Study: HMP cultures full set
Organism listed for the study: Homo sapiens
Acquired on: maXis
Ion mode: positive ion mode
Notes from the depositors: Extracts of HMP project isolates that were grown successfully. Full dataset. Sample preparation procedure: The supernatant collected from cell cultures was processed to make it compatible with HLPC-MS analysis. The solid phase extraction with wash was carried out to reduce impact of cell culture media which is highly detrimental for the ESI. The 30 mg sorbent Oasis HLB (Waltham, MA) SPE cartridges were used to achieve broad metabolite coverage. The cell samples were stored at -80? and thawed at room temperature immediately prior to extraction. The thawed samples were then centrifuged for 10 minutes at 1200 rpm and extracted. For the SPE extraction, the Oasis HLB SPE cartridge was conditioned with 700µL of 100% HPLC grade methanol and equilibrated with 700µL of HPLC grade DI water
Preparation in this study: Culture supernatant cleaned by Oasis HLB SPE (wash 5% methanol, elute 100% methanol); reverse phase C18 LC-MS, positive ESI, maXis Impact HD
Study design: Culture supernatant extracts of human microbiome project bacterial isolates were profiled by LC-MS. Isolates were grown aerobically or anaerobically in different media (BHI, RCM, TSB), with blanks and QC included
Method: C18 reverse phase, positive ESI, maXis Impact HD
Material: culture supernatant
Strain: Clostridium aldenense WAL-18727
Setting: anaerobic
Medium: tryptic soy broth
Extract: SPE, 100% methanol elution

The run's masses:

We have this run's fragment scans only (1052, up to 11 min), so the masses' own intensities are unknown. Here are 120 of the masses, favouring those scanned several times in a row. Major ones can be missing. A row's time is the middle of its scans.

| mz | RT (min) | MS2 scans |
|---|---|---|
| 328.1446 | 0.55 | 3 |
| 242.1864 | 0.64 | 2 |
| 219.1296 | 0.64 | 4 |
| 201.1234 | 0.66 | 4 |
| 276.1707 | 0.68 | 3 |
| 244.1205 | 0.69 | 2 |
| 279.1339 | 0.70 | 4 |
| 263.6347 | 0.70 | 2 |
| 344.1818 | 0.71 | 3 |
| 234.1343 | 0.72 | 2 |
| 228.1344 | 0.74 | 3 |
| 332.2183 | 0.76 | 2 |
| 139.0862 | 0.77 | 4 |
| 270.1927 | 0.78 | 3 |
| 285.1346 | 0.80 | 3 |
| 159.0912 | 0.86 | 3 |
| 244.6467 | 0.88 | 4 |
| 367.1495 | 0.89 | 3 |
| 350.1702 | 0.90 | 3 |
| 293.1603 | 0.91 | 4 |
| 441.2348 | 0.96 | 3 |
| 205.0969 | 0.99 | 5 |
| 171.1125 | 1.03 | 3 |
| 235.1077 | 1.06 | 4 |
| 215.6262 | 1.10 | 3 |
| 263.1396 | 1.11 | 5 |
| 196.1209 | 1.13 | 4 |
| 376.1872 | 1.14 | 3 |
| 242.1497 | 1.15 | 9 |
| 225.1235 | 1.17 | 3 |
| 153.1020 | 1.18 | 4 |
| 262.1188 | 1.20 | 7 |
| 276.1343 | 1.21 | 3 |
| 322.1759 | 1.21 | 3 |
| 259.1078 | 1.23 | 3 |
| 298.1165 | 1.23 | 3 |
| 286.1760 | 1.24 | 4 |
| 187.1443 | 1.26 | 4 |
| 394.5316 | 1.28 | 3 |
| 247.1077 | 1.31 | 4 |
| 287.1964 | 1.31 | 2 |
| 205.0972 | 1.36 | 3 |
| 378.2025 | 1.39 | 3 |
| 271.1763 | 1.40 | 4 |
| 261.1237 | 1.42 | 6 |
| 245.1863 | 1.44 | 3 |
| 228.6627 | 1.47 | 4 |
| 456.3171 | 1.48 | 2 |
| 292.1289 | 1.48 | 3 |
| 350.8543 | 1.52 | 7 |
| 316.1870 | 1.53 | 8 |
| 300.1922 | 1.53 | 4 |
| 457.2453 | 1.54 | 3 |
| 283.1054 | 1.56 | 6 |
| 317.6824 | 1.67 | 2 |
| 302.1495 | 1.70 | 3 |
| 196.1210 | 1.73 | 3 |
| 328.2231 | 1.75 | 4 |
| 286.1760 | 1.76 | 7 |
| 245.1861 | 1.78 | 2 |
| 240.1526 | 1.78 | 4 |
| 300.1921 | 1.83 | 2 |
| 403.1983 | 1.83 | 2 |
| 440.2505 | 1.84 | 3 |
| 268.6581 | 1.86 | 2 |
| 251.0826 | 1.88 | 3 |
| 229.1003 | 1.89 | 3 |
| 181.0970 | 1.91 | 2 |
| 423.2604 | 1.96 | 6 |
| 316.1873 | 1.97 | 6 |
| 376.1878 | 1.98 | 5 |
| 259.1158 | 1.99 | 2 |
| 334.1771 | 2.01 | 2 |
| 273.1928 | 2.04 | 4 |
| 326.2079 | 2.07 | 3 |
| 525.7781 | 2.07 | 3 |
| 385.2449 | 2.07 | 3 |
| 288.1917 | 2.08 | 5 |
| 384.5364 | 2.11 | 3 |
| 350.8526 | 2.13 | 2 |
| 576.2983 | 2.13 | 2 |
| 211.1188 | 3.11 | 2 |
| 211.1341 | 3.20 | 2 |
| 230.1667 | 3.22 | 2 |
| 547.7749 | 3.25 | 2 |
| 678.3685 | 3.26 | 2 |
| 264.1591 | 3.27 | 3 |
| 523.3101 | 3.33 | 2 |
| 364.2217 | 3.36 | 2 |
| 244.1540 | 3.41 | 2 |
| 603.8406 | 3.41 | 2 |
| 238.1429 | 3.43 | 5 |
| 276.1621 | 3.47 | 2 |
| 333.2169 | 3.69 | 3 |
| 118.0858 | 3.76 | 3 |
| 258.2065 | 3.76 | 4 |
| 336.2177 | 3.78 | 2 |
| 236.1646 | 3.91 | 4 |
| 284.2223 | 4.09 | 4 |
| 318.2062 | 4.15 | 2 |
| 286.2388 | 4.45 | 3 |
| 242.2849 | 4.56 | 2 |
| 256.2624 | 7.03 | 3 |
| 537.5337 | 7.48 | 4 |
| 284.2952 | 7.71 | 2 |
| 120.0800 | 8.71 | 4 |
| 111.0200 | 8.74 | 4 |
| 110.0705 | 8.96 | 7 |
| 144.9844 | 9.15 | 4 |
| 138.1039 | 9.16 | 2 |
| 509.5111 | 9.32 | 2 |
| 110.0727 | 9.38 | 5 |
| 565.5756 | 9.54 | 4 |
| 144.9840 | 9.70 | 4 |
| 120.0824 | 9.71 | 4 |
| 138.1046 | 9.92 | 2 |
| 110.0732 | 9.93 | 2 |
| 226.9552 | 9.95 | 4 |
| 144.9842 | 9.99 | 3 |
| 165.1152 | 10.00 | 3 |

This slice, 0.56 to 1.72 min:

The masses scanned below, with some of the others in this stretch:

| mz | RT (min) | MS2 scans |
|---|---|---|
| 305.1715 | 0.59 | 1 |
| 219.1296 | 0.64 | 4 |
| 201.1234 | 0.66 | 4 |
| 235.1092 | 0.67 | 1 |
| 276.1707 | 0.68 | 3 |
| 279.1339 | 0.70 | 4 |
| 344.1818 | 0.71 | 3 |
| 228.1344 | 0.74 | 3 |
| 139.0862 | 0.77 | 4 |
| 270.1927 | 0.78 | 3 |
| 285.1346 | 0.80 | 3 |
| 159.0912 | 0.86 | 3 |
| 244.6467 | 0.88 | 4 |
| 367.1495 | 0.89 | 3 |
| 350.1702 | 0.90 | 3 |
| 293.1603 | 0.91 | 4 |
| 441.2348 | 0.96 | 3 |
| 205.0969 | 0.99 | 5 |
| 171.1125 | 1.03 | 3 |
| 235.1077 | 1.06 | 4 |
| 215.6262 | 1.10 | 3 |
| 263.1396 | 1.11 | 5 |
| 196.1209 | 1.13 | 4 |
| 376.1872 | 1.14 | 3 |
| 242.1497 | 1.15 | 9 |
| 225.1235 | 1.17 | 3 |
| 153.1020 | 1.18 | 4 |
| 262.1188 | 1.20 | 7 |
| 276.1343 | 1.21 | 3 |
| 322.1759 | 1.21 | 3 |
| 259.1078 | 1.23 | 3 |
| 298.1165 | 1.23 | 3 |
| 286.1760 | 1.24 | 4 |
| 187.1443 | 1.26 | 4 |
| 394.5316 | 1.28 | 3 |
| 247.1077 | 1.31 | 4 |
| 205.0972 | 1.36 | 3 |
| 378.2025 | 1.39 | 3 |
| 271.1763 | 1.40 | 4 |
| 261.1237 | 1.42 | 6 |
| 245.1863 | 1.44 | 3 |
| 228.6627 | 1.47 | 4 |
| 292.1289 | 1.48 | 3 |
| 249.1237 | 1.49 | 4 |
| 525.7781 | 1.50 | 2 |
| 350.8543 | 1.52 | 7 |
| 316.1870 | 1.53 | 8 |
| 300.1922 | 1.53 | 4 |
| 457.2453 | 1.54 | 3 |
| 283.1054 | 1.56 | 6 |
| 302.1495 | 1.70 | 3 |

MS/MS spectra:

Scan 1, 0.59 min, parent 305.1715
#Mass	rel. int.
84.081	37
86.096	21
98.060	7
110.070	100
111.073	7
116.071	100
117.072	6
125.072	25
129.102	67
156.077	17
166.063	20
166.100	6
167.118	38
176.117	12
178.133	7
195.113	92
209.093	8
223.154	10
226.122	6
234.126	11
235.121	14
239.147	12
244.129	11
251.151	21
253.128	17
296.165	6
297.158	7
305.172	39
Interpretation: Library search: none. No confident formula. Fragments with one fitting formula: 116.071 C5H10NO2+, 86.096 C5H12N+, 84.081 C5H10N+. Often a marker: 86.096 (leucine or isoleucine immonium), 84.081 (lysine or pipecolate immonium); isomers are possible.

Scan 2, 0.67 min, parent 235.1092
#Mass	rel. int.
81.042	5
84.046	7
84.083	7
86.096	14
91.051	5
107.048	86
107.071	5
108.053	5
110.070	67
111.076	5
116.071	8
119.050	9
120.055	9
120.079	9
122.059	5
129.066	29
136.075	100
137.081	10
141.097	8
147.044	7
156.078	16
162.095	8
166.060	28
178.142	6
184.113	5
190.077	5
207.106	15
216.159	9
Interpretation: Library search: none. No confident formula. Fragments with one fitting formula: 116.071 C5H10NO2+, 86.096 C5H12N+.

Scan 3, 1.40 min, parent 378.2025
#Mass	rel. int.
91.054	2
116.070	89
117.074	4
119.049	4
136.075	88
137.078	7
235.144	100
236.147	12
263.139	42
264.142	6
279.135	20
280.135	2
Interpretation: [M+H]+ of C19H27N3O5; probably Tyr-Val-Pro, CC(C)C(NC(=O)C(N)Cc1ccc(O)cc1)C(=O)N1CCCC1C(=O)O or a near isomer. Class: Carboxylic acids and derivatives.
Peak formulas, by exact mass: 116.070 C5H10NO2+; 119.049 C8H7O+; 136.075 C8H10NO+; 235.144 C13H19N2O2+; 263.139 C14H19N2O3+; 279.135 C14H19N2O4+ (C5H9NO lost)

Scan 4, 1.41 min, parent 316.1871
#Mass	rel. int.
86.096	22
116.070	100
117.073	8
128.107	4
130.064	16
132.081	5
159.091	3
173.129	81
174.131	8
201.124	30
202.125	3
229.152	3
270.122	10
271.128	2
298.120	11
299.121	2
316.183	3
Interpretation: C14H26N3O5+; most likely C14H25N3O5 as [M+H]+. No structure assigned. Class: Carboxylic acids and derivatives.
Chance of each structure for C14H25N3O5 [M+H]+: 0.22 Ser-Ile-Pro, CCC(C)C(NC(=O)C(N)CO)C(=O)N1CCCC1C(=O)O; 0.17 Ser-Leu-Pro, CC(C)CC(NC(=O)C(N)CO)C(=O)N1CCCC1C(=O)O; 0.61 not listed
Peak formulas, by exact mass: 86.096 C5H12N+; 116.070 C5H10NO2+; 128.107 C7H14NO+; 130.064 C9H8N+; 132.081 C9H10N+; 173.129 C8H17N2O2+; 201.124 C9H17N2O3+; 316.183 C14H26N3O5+ (precursor)

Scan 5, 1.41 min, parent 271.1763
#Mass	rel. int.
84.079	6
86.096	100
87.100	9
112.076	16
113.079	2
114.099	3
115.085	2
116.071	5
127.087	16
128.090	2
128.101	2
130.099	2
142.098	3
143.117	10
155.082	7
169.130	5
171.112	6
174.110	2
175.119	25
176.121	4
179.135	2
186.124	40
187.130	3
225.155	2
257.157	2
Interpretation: C12H23N4O3+; most likely C12H22N4O3 as [M+H]+. No structure assigned. A better scan would help confirm this.
Chance of each structure for C12H22N4O3 [M+H]+: 0.39 CC(C)CC1NC(=O)C(CCCNC(N)=O)NC1=O; 0.61 not listed
Peak formulas, by exact mass: 86.096 C5H12N+; 112.076 C6H10NO+; 116.071 C5H10NO2+; 127.087 C6H11N2O+; 143.117 C7H15N2O+; 155.082 C7H11N2O2+; 171.112 C8H15N2O2+; 175.119 C6H15N4O2+ (C6H8O lost); 186.124 C8H16N3O2+ (C4H7NO lost)

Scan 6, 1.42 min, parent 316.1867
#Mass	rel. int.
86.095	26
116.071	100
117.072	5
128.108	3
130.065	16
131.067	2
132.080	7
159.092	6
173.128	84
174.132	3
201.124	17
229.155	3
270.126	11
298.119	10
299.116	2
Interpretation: C14H26N3O5+; most likely C14H25N3O5 as [M+H]+. No structure assigned. Class: Carboxylic acids and derivatives.
Chance of each structure for C14H25N3O5 [M+H]+: 0.22 Ser-Ile-Pro, CCC(C)C(NC(=O)C(N)CO)C(=O)N1CCCC1C(=O)O; 0.17 Ser-Leu-Pro, CC(C)CC(NC(=O)C(N)CO)C(=O)N1CCCC1C(=O)O; 0.61 not listed
Peak formulas, by exact mass: 86.095 C5H12N+; 116.071 C5H10NO2+; 130.065 C9H8N+; 132.080 C9H10N+; 159.092 C10H11N2+; 173.128 C8H17N2O2+; 201.124 C9H17N2O3+

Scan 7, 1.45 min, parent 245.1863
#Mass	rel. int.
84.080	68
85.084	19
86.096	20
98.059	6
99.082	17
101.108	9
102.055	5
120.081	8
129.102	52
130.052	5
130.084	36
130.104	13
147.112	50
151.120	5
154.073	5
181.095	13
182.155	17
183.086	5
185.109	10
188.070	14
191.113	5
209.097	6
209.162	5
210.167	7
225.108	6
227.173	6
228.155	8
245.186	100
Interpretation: C12H25N2O3+; most likely C12H24N2O3 as [M+H]+. No structure assigned. Class: Carboxylic acids and derivatives. A better scan would help confirm this.
Chance of each structure for C12H24N2O3 [M+H]+: 0.09 Leucylleucine, CC(C)CC(N)C(=O)NC(CC(C)C)C(=O)O; 0.06 H-Leu-Ile-OH, CCC(C)C(NC(=O)C(N)CC(C)C)C(=O)O; 0.03 H-Ile-Leu-OH, CCC(C)C(N)C(=O)NC(CC(C)C)C(=O)O; 0.82 not listed
Peak formulas, by exact mass: 84.080 C5H10N+; 86.096 C5H12N+; 98.059 C5H8NO+; 101.108 C5H13N2+; 102.055 C4H8NO2+; 120.081 C8H10N+; 129.102 C6H13N2O+; 147.112 C6H15N2O2+ (C6H10O lost); 245.186 C12H25N2O3+ (precursor)

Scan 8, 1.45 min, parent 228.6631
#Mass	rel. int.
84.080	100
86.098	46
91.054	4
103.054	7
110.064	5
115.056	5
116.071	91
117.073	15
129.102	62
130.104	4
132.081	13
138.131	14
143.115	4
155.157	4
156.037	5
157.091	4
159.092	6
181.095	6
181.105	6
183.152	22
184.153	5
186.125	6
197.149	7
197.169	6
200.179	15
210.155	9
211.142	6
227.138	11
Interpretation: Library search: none. No confident formula.

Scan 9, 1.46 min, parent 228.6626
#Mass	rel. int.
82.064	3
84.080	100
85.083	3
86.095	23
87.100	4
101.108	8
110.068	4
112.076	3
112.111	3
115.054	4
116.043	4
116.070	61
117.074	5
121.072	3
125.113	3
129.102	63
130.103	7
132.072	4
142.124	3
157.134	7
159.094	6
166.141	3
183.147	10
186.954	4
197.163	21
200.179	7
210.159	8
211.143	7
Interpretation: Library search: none. No confident formula.

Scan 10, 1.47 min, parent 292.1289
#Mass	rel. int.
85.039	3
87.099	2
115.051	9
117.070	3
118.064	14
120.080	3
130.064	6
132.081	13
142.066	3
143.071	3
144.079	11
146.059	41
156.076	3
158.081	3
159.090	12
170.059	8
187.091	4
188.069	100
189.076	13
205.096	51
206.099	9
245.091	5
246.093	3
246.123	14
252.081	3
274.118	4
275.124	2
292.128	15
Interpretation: [M+H]+ of C14H17N3O4; probably NC(CO)C(=O)NC(Cc1c[nH]c2ccccc12)C(=O)O or a near isomer. Class: Carboxylic acids and derivatives.
Peak formulas, by exact mass: 115.051 C4H7N2O2+; 118.064 C8H8N+; 130.064 C9H8N+; 132.081 C9H10N+; 146.059 C9H8NO+; 170.059 C11H8NO+; 188.069 C11H10NO2+; 205.096 C11H13N2O2+ (C3H5NO2 lost); 245.091 C13H13N2O3+ (CH5NO lost); 246.123 C13H16N3O2+ (CH2O2 lost); 274.118 C14H16N3O3+ (H2O lost); 292.128 C14H18N3O4+ (precursor)

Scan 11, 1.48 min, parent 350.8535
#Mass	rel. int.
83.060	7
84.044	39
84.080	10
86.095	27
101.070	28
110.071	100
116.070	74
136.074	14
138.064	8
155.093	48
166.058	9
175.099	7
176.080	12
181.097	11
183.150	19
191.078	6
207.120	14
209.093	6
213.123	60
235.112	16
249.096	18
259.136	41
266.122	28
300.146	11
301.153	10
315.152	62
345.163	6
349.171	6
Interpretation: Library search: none. No confident formula. Fragments with one fitting formula: 116.070 C5H10NO2+, 101.070 C4H9N2O+, 86.095 C5H12N+, 84.080 C5H10N+, 84.044 C4H6NO+. Often a marker: 86.095 (leucine or isoleucine immonium), 84.044 (glutamate or glutamine fragment); isomers are possible.

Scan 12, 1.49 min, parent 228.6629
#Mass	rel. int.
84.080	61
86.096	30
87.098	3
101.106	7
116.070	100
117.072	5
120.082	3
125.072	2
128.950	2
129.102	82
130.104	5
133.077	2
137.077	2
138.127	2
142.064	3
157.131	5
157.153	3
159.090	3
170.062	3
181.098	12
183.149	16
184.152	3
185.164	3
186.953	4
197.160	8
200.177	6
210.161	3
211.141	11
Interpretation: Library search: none. No confident formula.

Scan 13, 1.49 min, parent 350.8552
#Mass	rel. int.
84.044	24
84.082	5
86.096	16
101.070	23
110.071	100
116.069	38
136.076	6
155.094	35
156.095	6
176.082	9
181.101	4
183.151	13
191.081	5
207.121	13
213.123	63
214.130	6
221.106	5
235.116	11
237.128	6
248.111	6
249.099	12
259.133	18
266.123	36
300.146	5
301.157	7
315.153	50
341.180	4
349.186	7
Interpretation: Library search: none. No confident formula. Fragments with one fitting formula: 116.069 C5H10NO2+, 101.070 C4H9N2O+, 86.096 C5H12N+, 84.044 C4H6NO+. Often a marker: 86.096 (leucine or isoleucine immonium), 84.044 (glutamate or glutamine fragment); isomers are possible.

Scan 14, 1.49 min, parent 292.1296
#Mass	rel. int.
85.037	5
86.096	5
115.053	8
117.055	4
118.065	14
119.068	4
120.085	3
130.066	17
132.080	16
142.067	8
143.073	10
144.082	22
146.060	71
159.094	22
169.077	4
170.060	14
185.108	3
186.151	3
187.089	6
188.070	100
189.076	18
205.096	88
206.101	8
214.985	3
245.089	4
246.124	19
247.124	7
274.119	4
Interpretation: [M+H]+ of C14H17N3O4; probably NC(CO)C(=O)NC(Cc1c[nH]c2ccccc12)C(=O)O or a near isomer. Class: Carboxylic acids and derivatives.
Peak formulas, by exact mass: 86.096 C5H12N+; 115.053 C9H7+; 117.055 C5H9O3+; 118.065 C8H8N+; 132.080 C9H10N+; 144.082 C10H10N+; 146.060 C9H8NO+; 170.060 C11H8NO+; 188.070 C11H10NO2+; 205.096 C11H13N2O2+ (C3H5NO2 lost); 246.124 C13H16N3O2+ (CH2O2 lost); 274.119 C14H16N3O3+ (H2O lost)

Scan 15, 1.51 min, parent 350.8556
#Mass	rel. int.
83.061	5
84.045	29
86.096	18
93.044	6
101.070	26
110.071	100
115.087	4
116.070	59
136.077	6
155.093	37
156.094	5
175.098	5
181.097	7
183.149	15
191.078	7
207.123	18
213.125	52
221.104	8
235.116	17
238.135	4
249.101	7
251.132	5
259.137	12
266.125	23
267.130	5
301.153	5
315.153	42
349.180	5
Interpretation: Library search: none. No confident formula. Fragments with one fitting formula: 116.070 C5H10NO2+, 101.070 C4H9N2O+, 93.044 C5H5N2+, 86.096 C5H12N+, 84.045 C4H6NO+, 83.061 C4H7N2+. Often a marker: 86.096 (leucine or isoleucine immonium), 84.045 (glutamate or glutamine fragment); isomers are possible.

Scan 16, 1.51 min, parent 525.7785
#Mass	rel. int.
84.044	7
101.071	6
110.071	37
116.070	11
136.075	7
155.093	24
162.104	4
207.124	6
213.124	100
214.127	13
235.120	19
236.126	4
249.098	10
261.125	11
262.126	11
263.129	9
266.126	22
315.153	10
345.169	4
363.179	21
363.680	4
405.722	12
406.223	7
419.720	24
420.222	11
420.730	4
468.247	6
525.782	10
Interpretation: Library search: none. No confident formula. Fragments with one fitting formula: 116.070 C5H10NO2+, 101.071 C4H9N2O+, 84.044 C4H6NO+.

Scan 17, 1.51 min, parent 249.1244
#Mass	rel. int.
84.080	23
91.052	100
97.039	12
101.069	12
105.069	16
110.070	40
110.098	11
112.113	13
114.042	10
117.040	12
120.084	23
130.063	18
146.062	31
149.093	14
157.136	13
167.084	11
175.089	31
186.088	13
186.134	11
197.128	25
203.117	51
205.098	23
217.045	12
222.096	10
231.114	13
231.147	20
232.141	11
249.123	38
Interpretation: Composition C13H17N2O3+; not identified further. A better scan would help confirm this.

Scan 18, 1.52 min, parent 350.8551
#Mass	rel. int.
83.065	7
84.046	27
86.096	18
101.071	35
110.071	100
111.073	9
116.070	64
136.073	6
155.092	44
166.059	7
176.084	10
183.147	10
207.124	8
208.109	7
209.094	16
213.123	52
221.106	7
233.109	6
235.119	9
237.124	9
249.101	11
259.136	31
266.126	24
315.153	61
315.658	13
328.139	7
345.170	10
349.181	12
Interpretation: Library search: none. No confident formula. Fragments with one fitting formula: 116.070 C5H10NO2+, 101.071 C4H9N2O+, 86.096 C5H12N+. Often a marker: 86.096 (leucine or isoleucine immonium); isomers are possible.

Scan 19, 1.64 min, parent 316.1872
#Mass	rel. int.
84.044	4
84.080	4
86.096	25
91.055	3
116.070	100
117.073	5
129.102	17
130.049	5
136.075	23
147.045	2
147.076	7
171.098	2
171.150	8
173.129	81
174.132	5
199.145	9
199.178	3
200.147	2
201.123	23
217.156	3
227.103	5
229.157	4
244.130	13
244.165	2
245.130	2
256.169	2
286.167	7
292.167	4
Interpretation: C14H26N3O5+; most likely C14H25N3O5 as [M+H]+. No structure assigned.
Peak formulas, by exact mass: 84.080 C5H10N+; 86.096 C5H12N+; 116.070 C5H10NO2+; 129.102 C6H13N2O+; 130.049 C5H8NO3+; 136.075 C8H10NO+; 147.076 C5H11N2O3+; 171.150 C9H19N2O+; 173.129 C8H17N2O2+; 199.145 C10H19N2O2+; 201.123 C9H17N2O3+; 227.103 C10H15N2O4+ (C4H11NO lost)

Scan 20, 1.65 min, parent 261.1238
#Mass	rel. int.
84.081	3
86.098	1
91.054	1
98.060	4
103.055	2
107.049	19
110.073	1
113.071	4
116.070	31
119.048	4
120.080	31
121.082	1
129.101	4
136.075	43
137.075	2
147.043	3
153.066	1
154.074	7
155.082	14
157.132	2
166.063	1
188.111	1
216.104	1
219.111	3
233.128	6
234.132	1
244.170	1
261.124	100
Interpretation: Composition C14H17N2O3+; not identified further. Class: Carboxylic acids and derivatives.
Peak formulas, by exact mass: 84.081 C5H10N+; 98.060 C5H8NO+; 103.055 C8H7+; 107.049 C7H7O+; 113.071 C5H9N2O+; 116.070 C5H10NO2+; 119.048 C8H7O+; 120.080 C8H10N+; 129.101 C6H13N2O+; 136.075 C8H10NO+; 147.043 C9H7O2+; 154.074 C7H10N2O2+•; 155.082 C7H11N2O2+; 219.111 C12H15N2O2+ (C2H2O lost); 233.128 C13H17N2O2+ (CO lost); 261.124 C14H17N2O3+ (precursor)

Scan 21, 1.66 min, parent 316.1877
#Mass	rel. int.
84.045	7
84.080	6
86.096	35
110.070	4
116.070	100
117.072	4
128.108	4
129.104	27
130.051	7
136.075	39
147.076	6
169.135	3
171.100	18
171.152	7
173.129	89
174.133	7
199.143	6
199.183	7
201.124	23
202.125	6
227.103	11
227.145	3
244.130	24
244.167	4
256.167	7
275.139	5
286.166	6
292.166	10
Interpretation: C14H26N3O5+; most likely C14H25N3O5 as [M+H]+. No structure assigned.
Peak formulas, by exact mass: 84.045 C4H6NO+; 84.080 C5H10N+; 86.096 C5H12N+; 110.070 C5H8N3+; 116.070 C5H10NO2+; 136.075 C8H10NO+; 147.076 C5H11N2O3+; 171.100 C9H15O3+; 173.129 C8H17N2O2+; 199.143 C10H19N2O2+; 201.124 C12H15N3+•; 227.103 C10H15N2O4+ (C4H11NO lost)

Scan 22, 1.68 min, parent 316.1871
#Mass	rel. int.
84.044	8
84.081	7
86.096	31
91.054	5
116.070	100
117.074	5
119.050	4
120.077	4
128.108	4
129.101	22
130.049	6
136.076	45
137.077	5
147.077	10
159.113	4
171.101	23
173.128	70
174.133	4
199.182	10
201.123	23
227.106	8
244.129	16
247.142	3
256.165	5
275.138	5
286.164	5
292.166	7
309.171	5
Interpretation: C14H26N3O5+; most likely C14H25N3O5 as [M+H]+. No structure assigned.
Peak formulas, by exact mass: 84.044 C4H6NO+; 84.081 C5H10N+; 86.096 C5H12N+; 91.054 C7H7+; 116.070 C5H10NO2+; 119.050 C8H7O+; 129.101 C6H13N2O+; 130.049 C5H8NO3+; 136.076 C8H10NO+; 147.077 C5H11N2O3+; 171.101 C9H15O3+; 173.128 C8H17N2O2+; 201.123 C9H17N2O3+; 244.129 C10H18N3O4+ (C4H8O lost); 256.165 C12H22N3O3+ (C2H4O2 lost)

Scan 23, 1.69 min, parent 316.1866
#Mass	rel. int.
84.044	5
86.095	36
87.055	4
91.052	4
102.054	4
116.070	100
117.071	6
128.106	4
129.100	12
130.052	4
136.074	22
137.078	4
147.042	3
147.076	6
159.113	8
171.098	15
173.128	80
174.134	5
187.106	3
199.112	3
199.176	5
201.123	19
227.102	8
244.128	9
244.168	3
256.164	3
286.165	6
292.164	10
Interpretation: C14H26N3O5+; most likely C14H25N3O5 as [M+H]+. No structure assigned.
Peak formulas, by exact mass: 84.044 C4H6NO+; 86.095 C5H12N+; 116.070 C5H10NO2+; 136.074 C8H10NO+; 147.076 C5H11N2O3+; 159.113 C7H15N2O2+; 173.128 C8H17N2O2+; 201.123 C9H17N2O3+; 227.102 C10H15N2O4+ (C4H11NO lost); 244.128 C10H18N3O4+ (C4H8O lost)

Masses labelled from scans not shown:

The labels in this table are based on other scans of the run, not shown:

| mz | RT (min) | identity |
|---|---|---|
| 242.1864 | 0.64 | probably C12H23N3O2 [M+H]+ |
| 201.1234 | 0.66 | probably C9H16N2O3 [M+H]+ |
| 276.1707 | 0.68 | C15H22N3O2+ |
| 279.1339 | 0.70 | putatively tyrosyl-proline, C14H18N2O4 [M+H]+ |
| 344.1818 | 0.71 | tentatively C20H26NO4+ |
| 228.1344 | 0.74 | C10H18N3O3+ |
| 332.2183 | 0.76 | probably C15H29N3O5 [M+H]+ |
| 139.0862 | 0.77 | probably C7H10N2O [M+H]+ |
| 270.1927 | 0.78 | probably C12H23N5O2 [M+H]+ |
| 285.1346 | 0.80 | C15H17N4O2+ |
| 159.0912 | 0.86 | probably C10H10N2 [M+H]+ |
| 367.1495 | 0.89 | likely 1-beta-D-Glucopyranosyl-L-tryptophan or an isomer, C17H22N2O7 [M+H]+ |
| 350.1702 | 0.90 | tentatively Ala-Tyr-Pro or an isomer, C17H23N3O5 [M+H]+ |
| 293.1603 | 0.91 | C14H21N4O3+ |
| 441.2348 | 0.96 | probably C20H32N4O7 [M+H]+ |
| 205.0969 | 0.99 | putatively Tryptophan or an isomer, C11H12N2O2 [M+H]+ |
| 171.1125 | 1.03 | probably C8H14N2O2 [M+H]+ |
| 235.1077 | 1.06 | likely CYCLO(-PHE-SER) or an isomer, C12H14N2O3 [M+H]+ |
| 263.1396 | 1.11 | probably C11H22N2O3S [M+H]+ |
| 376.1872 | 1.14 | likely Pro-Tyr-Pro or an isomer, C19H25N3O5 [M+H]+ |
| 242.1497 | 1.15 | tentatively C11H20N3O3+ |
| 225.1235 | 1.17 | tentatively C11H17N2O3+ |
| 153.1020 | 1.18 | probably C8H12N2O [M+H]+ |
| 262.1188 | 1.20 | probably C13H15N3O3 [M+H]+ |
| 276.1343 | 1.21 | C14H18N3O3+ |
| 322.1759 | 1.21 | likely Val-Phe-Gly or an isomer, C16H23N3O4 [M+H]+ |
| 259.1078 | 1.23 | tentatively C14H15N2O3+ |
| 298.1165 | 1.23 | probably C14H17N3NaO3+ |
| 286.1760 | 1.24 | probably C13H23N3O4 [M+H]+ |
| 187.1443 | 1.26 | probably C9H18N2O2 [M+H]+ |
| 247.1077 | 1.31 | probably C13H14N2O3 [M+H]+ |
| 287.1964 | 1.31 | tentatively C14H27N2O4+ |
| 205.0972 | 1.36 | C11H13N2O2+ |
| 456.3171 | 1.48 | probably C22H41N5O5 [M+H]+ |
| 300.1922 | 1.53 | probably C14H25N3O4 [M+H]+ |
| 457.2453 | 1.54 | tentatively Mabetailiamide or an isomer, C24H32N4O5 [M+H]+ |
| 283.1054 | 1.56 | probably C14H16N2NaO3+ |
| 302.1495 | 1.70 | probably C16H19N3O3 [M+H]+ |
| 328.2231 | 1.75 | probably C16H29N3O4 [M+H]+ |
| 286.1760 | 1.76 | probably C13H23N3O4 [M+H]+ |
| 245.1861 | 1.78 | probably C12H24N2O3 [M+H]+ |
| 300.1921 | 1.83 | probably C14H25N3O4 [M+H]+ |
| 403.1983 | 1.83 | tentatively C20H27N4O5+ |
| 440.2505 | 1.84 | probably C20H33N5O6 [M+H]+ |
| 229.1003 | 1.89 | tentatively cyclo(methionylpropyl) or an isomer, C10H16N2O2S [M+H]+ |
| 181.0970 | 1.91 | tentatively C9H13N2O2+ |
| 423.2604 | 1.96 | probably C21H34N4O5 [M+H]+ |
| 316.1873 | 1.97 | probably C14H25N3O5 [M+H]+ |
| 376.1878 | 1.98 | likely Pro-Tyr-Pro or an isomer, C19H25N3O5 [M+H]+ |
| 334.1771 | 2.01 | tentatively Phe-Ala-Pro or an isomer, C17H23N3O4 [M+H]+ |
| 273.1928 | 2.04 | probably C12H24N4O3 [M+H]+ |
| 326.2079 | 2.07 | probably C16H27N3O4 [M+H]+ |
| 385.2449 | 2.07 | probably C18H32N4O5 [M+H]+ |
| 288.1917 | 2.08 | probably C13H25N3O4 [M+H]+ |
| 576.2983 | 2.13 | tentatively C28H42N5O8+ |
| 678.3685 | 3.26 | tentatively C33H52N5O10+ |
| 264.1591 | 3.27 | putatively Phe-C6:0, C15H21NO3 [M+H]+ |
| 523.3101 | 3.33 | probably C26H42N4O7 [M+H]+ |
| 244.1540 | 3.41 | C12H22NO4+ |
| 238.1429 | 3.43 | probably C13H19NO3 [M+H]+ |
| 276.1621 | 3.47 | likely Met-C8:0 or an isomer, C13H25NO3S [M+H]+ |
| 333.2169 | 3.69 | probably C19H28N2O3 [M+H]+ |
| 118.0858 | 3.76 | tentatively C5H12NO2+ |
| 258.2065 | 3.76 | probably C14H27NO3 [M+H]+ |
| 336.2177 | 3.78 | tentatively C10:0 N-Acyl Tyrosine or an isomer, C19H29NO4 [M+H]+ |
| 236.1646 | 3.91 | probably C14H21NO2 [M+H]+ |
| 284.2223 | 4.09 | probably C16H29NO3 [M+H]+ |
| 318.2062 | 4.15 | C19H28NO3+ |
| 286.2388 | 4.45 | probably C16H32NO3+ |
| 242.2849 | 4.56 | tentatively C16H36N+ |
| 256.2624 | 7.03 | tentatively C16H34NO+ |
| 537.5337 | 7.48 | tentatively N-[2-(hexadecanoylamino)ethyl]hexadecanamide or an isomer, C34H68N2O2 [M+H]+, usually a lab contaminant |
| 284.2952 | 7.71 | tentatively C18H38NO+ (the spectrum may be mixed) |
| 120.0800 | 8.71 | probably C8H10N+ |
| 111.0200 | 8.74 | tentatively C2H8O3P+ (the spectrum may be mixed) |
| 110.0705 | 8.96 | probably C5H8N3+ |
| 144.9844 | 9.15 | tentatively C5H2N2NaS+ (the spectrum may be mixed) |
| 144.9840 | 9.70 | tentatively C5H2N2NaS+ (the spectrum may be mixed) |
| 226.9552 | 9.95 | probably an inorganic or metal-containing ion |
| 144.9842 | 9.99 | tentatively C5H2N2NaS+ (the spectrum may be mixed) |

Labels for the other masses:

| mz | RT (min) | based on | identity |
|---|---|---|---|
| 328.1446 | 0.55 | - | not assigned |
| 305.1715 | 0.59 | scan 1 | not assigned |
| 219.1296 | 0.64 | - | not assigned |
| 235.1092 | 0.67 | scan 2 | not assigned |
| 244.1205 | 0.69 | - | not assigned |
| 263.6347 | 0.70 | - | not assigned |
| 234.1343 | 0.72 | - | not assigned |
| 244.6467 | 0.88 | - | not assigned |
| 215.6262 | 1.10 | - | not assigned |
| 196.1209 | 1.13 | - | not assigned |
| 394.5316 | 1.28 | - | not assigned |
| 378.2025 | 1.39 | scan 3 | likely Tyr-Val-Pro or an isomer, C19H27N3O5 [M+H]+ |
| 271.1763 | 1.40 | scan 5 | probably C12H22N4O3 [M+H]+ |
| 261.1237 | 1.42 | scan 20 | C14H17N2O3+ |
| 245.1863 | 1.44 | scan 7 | probably C12H24N2O3 [M+H]+ |
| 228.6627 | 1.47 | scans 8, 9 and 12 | not assigned |
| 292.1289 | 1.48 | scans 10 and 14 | likely NC(CO)C(=O)NC(Cc1c[nH]c2ccccc12)C(=O)O or an isomer, C14H17N3O4 [M+H]+ |
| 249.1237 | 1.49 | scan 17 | probably C13H17N2O3+ |
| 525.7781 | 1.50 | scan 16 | not assigned |
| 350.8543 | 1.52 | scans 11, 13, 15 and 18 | not assigned |
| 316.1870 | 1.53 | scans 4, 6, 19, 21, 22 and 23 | probably C14H25N3O5 [M+H]+ |
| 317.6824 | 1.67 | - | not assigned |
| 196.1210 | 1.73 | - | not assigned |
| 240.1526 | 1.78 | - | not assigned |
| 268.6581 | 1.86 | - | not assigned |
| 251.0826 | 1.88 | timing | probably [M+Na]+ of the molecule that gives 229.1003 (tentatively cyclo(methionylpropyl) or an isomer) |
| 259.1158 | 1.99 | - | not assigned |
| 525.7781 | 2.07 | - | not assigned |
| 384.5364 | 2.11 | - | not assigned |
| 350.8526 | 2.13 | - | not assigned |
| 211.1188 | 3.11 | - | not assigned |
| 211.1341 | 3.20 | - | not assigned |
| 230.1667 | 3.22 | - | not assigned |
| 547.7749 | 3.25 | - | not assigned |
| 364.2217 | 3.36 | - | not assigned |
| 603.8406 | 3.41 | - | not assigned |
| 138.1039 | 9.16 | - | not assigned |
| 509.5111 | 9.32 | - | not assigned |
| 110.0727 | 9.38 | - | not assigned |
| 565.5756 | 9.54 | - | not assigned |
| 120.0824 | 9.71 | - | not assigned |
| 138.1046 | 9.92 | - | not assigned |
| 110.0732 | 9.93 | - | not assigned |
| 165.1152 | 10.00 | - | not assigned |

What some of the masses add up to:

- At 1.89 min, 2 masses probably come from one molecule, tentatively cyclo(methionylpropyl) or an isomer (C10H16N2O2S): 229.1003 [M+H]+ and 251.0826 [M+Na]+.